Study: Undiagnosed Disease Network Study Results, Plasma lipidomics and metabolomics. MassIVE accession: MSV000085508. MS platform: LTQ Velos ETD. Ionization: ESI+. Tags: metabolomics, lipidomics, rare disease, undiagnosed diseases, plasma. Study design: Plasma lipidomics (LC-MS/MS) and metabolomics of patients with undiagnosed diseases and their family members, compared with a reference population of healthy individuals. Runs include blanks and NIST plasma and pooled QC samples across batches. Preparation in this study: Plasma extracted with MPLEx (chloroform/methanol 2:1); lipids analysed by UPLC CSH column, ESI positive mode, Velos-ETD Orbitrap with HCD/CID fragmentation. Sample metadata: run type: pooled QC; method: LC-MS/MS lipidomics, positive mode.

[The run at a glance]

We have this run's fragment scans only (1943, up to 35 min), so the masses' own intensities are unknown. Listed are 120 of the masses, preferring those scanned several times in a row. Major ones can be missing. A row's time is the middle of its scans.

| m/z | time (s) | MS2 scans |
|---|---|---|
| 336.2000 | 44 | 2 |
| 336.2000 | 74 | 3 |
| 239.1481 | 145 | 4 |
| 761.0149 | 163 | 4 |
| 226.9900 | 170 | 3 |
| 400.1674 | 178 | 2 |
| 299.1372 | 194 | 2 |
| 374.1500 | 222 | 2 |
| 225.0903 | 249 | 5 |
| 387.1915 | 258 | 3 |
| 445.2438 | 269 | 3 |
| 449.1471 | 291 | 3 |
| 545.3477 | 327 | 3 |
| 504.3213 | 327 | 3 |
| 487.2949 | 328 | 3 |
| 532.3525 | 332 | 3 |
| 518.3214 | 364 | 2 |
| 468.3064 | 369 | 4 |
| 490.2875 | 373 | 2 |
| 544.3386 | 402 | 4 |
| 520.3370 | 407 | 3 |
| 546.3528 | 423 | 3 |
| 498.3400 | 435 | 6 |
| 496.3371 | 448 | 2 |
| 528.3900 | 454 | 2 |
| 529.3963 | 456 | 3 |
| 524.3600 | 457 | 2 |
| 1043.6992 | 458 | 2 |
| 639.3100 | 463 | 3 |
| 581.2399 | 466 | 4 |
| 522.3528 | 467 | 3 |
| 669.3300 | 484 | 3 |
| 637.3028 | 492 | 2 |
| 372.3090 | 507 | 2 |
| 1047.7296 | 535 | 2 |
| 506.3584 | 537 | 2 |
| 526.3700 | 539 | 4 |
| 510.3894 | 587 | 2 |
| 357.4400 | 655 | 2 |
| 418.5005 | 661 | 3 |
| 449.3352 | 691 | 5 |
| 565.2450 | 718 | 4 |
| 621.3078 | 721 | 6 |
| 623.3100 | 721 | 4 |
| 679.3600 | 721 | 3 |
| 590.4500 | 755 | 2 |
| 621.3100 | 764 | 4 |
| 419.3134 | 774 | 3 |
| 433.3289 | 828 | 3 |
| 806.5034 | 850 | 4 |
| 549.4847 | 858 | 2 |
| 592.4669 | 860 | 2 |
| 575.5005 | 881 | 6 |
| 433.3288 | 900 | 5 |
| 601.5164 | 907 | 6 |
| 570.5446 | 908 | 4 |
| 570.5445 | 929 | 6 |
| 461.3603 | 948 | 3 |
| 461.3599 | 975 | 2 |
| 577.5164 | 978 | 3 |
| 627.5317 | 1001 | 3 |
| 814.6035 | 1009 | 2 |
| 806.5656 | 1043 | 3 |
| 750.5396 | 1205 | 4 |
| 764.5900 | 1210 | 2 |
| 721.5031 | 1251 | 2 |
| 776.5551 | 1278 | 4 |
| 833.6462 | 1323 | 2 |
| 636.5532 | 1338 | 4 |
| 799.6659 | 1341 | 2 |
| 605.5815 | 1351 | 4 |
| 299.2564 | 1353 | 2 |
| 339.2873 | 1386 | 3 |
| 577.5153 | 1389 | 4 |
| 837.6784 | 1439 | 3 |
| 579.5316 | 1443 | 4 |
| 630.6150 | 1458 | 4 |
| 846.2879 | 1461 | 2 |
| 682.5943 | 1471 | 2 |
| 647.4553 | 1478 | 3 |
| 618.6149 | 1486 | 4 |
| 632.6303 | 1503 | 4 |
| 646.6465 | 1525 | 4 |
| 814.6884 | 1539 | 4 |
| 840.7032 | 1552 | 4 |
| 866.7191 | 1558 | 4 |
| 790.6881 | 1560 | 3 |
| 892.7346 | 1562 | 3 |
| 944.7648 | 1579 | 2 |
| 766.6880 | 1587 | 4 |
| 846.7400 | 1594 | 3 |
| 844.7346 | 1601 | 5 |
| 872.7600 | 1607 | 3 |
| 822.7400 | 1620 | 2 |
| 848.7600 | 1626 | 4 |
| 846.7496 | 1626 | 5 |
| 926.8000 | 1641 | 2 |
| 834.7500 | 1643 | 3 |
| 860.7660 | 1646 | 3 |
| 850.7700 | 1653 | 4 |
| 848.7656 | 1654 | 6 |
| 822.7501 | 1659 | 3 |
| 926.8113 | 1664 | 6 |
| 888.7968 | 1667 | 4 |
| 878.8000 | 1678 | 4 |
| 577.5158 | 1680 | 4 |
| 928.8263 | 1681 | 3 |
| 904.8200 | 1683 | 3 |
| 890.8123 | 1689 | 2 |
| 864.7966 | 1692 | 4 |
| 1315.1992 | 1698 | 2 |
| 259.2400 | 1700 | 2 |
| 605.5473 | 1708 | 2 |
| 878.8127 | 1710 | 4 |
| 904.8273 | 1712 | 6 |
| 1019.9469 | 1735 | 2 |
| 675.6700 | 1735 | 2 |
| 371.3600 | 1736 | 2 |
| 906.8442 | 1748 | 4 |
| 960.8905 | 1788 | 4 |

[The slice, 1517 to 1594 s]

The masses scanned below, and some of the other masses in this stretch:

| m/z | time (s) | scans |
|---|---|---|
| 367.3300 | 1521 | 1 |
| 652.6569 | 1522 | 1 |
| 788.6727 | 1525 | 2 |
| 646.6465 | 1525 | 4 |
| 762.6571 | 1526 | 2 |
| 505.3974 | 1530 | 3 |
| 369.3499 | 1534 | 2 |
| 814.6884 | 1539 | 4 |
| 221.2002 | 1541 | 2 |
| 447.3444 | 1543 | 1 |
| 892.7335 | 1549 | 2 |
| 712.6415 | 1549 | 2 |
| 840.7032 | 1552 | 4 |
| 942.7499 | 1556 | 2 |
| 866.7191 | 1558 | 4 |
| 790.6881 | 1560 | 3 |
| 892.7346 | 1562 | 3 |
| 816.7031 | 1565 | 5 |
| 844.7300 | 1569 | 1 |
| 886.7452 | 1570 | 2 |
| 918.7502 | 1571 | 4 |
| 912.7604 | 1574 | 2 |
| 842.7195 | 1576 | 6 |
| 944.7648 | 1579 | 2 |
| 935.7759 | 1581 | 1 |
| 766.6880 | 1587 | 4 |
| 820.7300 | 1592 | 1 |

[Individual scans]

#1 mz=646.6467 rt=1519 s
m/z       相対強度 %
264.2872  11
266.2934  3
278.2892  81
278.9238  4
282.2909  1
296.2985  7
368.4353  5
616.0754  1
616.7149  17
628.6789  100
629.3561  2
Ion formula C43H84NO2+; adduct and structure open. A better scan would help confirm this. Much of the strong signal is not assigned to this ion.

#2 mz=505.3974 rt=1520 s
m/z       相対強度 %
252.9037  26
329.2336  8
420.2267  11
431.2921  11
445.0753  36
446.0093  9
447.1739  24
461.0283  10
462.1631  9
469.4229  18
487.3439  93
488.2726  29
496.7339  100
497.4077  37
Tentative composition C30H53N2O4+. A better scan would help confirm this. Much of the strong signal is not assigned to this ion.

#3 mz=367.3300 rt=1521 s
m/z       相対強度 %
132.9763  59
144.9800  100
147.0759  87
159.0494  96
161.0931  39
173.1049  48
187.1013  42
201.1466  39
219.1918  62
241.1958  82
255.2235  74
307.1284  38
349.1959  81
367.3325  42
Fragments with one fitting formula: 147.0759 C5H11N2O3+. No formula scored well. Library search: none.

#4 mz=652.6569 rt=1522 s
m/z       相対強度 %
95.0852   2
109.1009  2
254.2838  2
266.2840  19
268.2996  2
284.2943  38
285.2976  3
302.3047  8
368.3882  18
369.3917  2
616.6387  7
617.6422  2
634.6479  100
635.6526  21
Cer 42:0;O2, C42H85NO3, [M+H]+ (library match).
Peaks:
- 634.6479: C42H84NO2+ (H2O lost)
- 616.6387: C42H82NO+ (2 H2O lost)
- 368.3882: C24H50NO+
- 302.3047: C18H40NO2+
- 284.2943: C18H38NO+
- 268.2996: C18H38N+
- 266.2840: C18H36N+
- 254.2838: C17H36N+
- 109.1009: C8H13+
- 95.0852: C7H11+

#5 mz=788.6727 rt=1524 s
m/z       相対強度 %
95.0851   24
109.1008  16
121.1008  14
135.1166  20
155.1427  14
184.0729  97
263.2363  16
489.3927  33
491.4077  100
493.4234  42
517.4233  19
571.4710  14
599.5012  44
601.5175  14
triacylglycerol; TG 46:4; C49H86O6; [M+NH4]+.
Peaks:
- 601.5175: C39H69O4+ (C10H21NO2 lost)
- 599.5012: C39H67O4+ (C10H23NO2 lost)
- 571.4710: C37H63O4+
- 517.4233: C33H57O4+
- 493.4234: C31H57O4+
- 491.4077: C31H55O4+
- 489.3927: C31H53O4+
- 263.2363: C18H31O+
- 155.1427: C10H19O+
- 135.1166: C10H15+
- 121.1008: C9H13+
- 109.1008: C8H13+
- 95.0851: C7H11+

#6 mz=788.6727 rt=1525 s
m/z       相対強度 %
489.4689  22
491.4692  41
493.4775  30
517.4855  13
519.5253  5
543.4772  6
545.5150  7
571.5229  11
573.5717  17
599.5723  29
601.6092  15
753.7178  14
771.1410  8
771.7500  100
Ion formula C49H90NO6+; adduct and structure open. A better scan would help confirm this.

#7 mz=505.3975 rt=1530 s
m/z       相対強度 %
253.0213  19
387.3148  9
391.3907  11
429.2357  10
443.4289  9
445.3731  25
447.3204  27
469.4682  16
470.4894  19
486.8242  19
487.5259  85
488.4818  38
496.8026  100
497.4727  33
Ion formula C30H53N2O4+; adduct and structure open. A better scan would help confirm this. Much of the strong signal is not assigned to this ion.

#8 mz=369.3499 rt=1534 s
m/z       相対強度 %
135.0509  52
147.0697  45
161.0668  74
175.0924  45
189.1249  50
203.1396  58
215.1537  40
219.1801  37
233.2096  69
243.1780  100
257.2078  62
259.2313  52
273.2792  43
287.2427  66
Ion formula C27H45+; adduct and structure open. A better scan would help confirm this. Much of the strong signal is not assigned to this ion.

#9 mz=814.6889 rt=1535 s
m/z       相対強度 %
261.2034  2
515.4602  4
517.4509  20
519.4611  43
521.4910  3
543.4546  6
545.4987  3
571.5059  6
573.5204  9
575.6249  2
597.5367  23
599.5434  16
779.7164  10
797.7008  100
Tentative composition C51H92NO6+. A better scan would help confirm this.

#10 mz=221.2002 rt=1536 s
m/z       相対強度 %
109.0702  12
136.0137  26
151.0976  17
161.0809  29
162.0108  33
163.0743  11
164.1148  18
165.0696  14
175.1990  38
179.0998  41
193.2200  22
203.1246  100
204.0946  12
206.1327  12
No formula scored well. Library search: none.

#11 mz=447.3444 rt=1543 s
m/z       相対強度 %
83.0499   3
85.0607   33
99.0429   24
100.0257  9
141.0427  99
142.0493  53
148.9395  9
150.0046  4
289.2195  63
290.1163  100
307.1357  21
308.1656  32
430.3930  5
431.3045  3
Tentative composition C28H47O4+. A better scan would help confirm this. Much of the strong signal is not assigned to this ion.

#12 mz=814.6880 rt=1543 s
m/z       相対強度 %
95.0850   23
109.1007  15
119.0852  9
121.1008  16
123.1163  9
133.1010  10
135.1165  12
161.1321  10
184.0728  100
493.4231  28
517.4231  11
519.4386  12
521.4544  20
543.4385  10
Fragments with one fitting formula: 161.1321 C12H17+, 135.1165 C10H15+, 133.1010 C10H13+, 123.1163 C9H15+, 121.1008 C9H13+, 119.0852 C9H11+, 109.1007 C8H13+, 95.0850 C7H11+. No formula scored well. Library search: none.

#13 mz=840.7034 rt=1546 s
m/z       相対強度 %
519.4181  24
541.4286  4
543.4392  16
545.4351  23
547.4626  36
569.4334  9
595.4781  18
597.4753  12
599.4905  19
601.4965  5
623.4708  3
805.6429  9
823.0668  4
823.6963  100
Tentative composition C53H94NO6+. Much of the strong signal is not assigned to this ion.

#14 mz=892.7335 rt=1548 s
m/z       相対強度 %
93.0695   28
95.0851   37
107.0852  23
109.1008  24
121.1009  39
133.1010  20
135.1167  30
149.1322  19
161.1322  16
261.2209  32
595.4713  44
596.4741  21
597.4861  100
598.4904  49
triacylglycerol; TG 54:8; C57H94O6; [M+NH4]+.
Peaks:
- 597.4861: C39H65O4+
- 595.4713: C39H63O4+
- 261.2209: C18H29O+
- 161.1322: C12H17+
- 149.1322: C11H17+
- 135.1167: C10H15+
- 133.1010: C10H13+
- 121.1009: C9H13+
- 109.1008: C8H13+
- 107.0852: C8H11+
- 95.0851: C7H11+
- 93.0695: C7H9+

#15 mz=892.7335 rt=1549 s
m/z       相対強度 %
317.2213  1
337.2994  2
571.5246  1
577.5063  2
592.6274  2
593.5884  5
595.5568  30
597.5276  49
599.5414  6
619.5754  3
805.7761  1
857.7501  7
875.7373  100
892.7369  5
Ion formula C57H98NO6+; adduct and structure open. A better scan would help confirm this.

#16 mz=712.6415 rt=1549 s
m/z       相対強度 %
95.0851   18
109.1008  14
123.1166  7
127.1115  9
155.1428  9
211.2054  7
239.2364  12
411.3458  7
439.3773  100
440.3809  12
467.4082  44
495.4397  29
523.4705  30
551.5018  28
Lipid: TG 40:0 (C43H82O6, [M+NH4]+).
Peaks:
- 551.5018: C35H67O4+ (C8H19NO2 lost)
- 523.4705: C33H63O4+ (C10H23NO2 lost)
- 495.4397: C31H59O4+
- 467.4082: C29H55O4+
- 439.3773: C27H51O4+
- 411.3458: C25H47O4+
- 239.2364: C16H31O+
- 211.2054: C14H27O+
- 155.1428: C10H19O+
- 127.1115: C8H15O+
- 123.1166: C9H15+
- 109.1008: C8H13+
- 95.0851: C7H11+

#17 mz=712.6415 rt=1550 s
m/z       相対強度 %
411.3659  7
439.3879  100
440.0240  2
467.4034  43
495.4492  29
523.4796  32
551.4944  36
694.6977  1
Ion formula C43H86NO6+; adduct and structure open.

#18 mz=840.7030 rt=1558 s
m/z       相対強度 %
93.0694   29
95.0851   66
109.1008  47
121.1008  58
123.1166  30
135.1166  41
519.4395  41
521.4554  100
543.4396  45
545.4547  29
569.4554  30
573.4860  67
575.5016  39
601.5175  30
triacylglycerol; TG 50:6; C53H90O6; [M+NH4]+. Sum composition; the individual chains are not resolved.
Peaks:
- 601.5175: C39H69O4+
- 575.5016: C37H67O4+
- 573.4860: C37H65O4+
- 569.4554: C37H61O4+
- 545.4547: C35H61O4+
- 543.4396: C35H59O4+
- 521.4554: C33H61O4+
- 519.4395: C33H59O4+
- 135.1166: C10H15+
- 123.1166: C9H15+
- 121.1008: C9H13+
- 109.1008: C8H13+
- 95.0851: C7H11+
- 93.0694: C7H9+

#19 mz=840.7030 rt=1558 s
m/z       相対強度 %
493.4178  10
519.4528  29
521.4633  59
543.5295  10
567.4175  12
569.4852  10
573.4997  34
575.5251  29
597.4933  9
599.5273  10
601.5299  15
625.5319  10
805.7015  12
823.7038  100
Tentative composition C53H94NO6+. Class: Glycerolipids.
Peaks:
- 823.7038: C53H93NO5+•
- 575.5251: C37H69NO3+•
- 519.4528: C37H59O+

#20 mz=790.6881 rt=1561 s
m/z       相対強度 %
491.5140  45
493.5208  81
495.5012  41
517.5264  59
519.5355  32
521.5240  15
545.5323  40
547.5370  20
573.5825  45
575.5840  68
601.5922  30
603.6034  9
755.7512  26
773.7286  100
Ion formula C49H92NO6+; adduct and structure open. A better scan would help confirm this.

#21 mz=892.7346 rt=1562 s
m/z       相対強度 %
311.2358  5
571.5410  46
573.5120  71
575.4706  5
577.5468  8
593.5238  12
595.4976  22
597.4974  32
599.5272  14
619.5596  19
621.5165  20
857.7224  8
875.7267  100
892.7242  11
Tentative composition C57H98NO6+. A better scan would help confirm this.

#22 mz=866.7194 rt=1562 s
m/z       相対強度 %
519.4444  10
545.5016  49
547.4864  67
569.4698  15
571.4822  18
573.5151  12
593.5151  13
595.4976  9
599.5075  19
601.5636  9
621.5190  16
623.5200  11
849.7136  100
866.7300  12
Tentative composition C55H96NO6+.

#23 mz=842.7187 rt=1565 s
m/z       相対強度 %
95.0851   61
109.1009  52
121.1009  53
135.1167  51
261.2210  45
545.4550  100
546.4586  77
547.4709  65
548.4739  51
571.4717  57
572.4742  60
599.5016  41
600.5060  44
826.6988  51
[M+NH4]+ of TG 50:5, C53H92O6 (rule-based lipid annotation).
Peaks:
- 599.5016: C39H67O4+
- 571.4717: C37H63O4+
- 547.4709: C35H63O4+
- 545.4550: C35H61O4+
- 261.2210: C18H29O+
- 135.1167: C10H15+
- 121.1009: C9H13+
- 109.1009: C8H13+
- 95.0851: C7H11+

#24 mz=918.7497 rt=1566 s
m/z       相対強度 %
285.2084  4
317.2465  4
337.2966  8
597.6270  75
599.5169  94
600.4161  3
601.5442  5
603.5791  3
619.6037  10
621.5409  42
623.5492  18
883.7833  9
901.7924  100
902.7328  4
Tentative composition C59H100NO6+.

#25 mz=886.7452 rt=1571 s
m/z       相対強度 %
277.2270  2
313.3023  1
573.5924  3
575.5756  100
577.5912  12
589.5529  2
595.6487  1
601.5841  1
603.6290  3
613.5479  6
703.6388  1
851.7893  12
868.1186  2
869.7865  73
Likely formula C55H96O7 ([M+NH4]+, ion C55H100NO7+). A better scan would help confirm this.
Peaks:
- 577.5912: C39H77O2+
- 575.5756: C39H75O2+

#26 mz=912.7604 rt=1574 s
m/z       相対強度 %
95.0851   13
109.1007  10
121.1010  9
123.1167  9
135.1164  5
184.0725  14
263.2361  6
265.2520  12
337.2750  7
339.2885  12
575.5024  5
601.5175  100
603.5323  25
Tentative composition C57H102NO7+.
Peaks:
- 603.5323: C39H71O4+
- 601.5175: C39H69O4+
- 575.5024: C37H67O4+
- 339.2885: C21H39O3+
- 265.2520: C18H33O+
- 263.2361: C18H31O+
- 135.1164: C10H15+
- 123.1167: C9H15+
- 121.1010: C9H13+
- 109.1007: C8H13+
- 95.0851: C7H11+

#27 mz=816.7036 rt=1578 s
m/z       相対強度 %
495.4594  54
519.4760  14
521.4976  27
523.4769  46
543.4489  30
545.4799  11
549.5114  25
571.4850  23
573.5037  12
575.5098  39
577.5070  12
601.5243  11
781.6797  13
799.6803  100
Tentative composition C51H94NO6+. Class: Glycerolipids.
Peaks:
- 799.6803: C51H91O6+ (NH3 lost)
- 545.4799: C35H63NO3+•
- 519.4760: C34H63O3+

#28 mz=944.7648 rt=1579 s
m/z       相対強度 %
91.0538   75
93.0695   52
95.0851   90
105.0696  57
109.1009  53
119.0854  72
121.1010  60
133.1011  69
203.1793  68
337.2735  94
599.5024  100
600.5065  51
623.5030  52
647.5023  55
Level 3: TG 58:10 | C61H98O6 | [M+NH4]+.
Peaks:
- 647.5023: C43H67O4+
- 623.5030: C41H67O4+
- 599.5024: C39H67O4+
- 337.2735: C21H37O3+
- 203.1793: C15H23+
- 133.1011: C10H13+
- 121.1010: C9H13+
- 119.0854: C9H11+
- 109.1009: C8H13+
- 105.0696: C8H9+
- 95.0851: C7H11+
- 93.0695: C7H9+
- 91.0538: C7H7+

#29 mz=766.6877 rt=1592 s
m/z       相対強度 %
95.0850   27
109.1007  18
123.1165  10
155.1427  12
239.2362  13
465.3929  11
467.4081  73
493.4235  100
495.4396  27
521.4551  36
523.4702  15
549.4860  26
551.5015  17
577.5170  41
[M+NH4]+ of TG 44:1, C47H88O6 (rule-based lipid annotation).
Peaks:
- 577.5170: C37H69O4+ (C10H23NO2 lost)
- 551.5015: C35H67O4+
- 549.4860: C35H65O4+
- 523.4702: C33H63O4+
- 521.4551: C33H61O4+
- 495.4396: C31H59O4+
- 493.4235: C31H57O4+
- 467.4081: C29H55O4+
- 465.3929: C29H53O4+
- 239.2362: C16H31O+
- 155.1427: C10H19O+
- 123.1165: C9H15+
- 109.1007: C8H13+
- 95.0850: C7H11+

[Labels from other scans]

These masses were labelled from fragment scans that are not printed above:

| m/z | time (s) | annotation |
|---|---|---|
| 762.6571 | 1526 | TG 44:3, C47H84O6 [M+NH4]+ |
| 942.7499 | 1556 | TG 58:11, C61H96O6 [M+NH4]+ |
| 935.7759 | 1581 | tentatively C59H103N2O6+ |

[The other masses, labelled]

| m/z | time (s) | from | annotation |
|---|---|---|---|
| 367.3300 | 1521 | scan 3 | unlabelled |
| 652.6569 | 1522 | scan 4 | putatively Cer 42:0;O2, C42H85NO3 [M+H]+ |
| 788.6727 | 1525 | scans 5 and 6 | TG 46:4, C49H86O6 [M+NH4]+ |
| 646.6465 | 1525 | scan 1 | probably C43H84NO2+ (the spectrum may be mixed) |
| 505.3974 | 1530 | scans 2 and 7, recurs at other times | tentatively C30H53N2O4+ (the spectrum may be mixed) (perhaps background, or a peak's tail) |
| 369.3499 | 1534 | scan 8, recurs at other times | probably C27H45+ (the spectrum may be mixed) (perhaps background, or a peak's tail) |
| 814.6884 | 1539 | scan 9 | tentatively C51H92NO6+ |
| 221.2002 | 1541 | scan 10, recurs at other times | unlabelled (perhaps background, or a peak's tail) |
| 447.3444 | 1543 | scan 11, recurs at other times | tentatively C28H47O4+ (the spectrum may be mixed) (perhaps background, or a peak's tail) |
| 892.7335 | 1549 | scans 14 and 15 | TG 54:8, C57H94O6 [M+NH4]+ |
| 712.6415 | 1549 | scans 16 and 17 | TG 40:0, C43H82O6 [M+NH4]+ |
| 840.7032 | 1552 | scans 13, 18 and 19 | TG 50:6, C53H90O6 [M+NH4]+ |
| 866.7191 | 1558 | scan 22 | tentatively C55H96NO6+ |
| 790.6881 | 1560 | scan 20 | probably C49H92NO6+ |
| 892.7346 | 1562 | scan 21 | tentatively C57H98NO6+ |
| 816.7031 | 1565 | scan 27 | tentatively C51H94NO6+ |
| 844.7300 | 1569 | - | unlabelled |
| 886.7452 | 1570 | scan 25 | probably C55H96O7 [M+NH4]+ |
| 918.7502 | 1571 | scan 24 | tentatively C59H100NO6+ |
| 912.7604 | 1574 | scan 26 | tentatively C57H102NO7+ |
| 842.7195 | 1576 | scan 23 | TG 50:5, C53H92O6 [M+NH4]+ |
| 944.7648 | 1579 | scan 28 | TG 58:10, C61H98O6 [M+NH4]+ |
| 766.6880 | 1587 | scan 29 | TG 44:1, C47H88O6 [M+NH4]+ |
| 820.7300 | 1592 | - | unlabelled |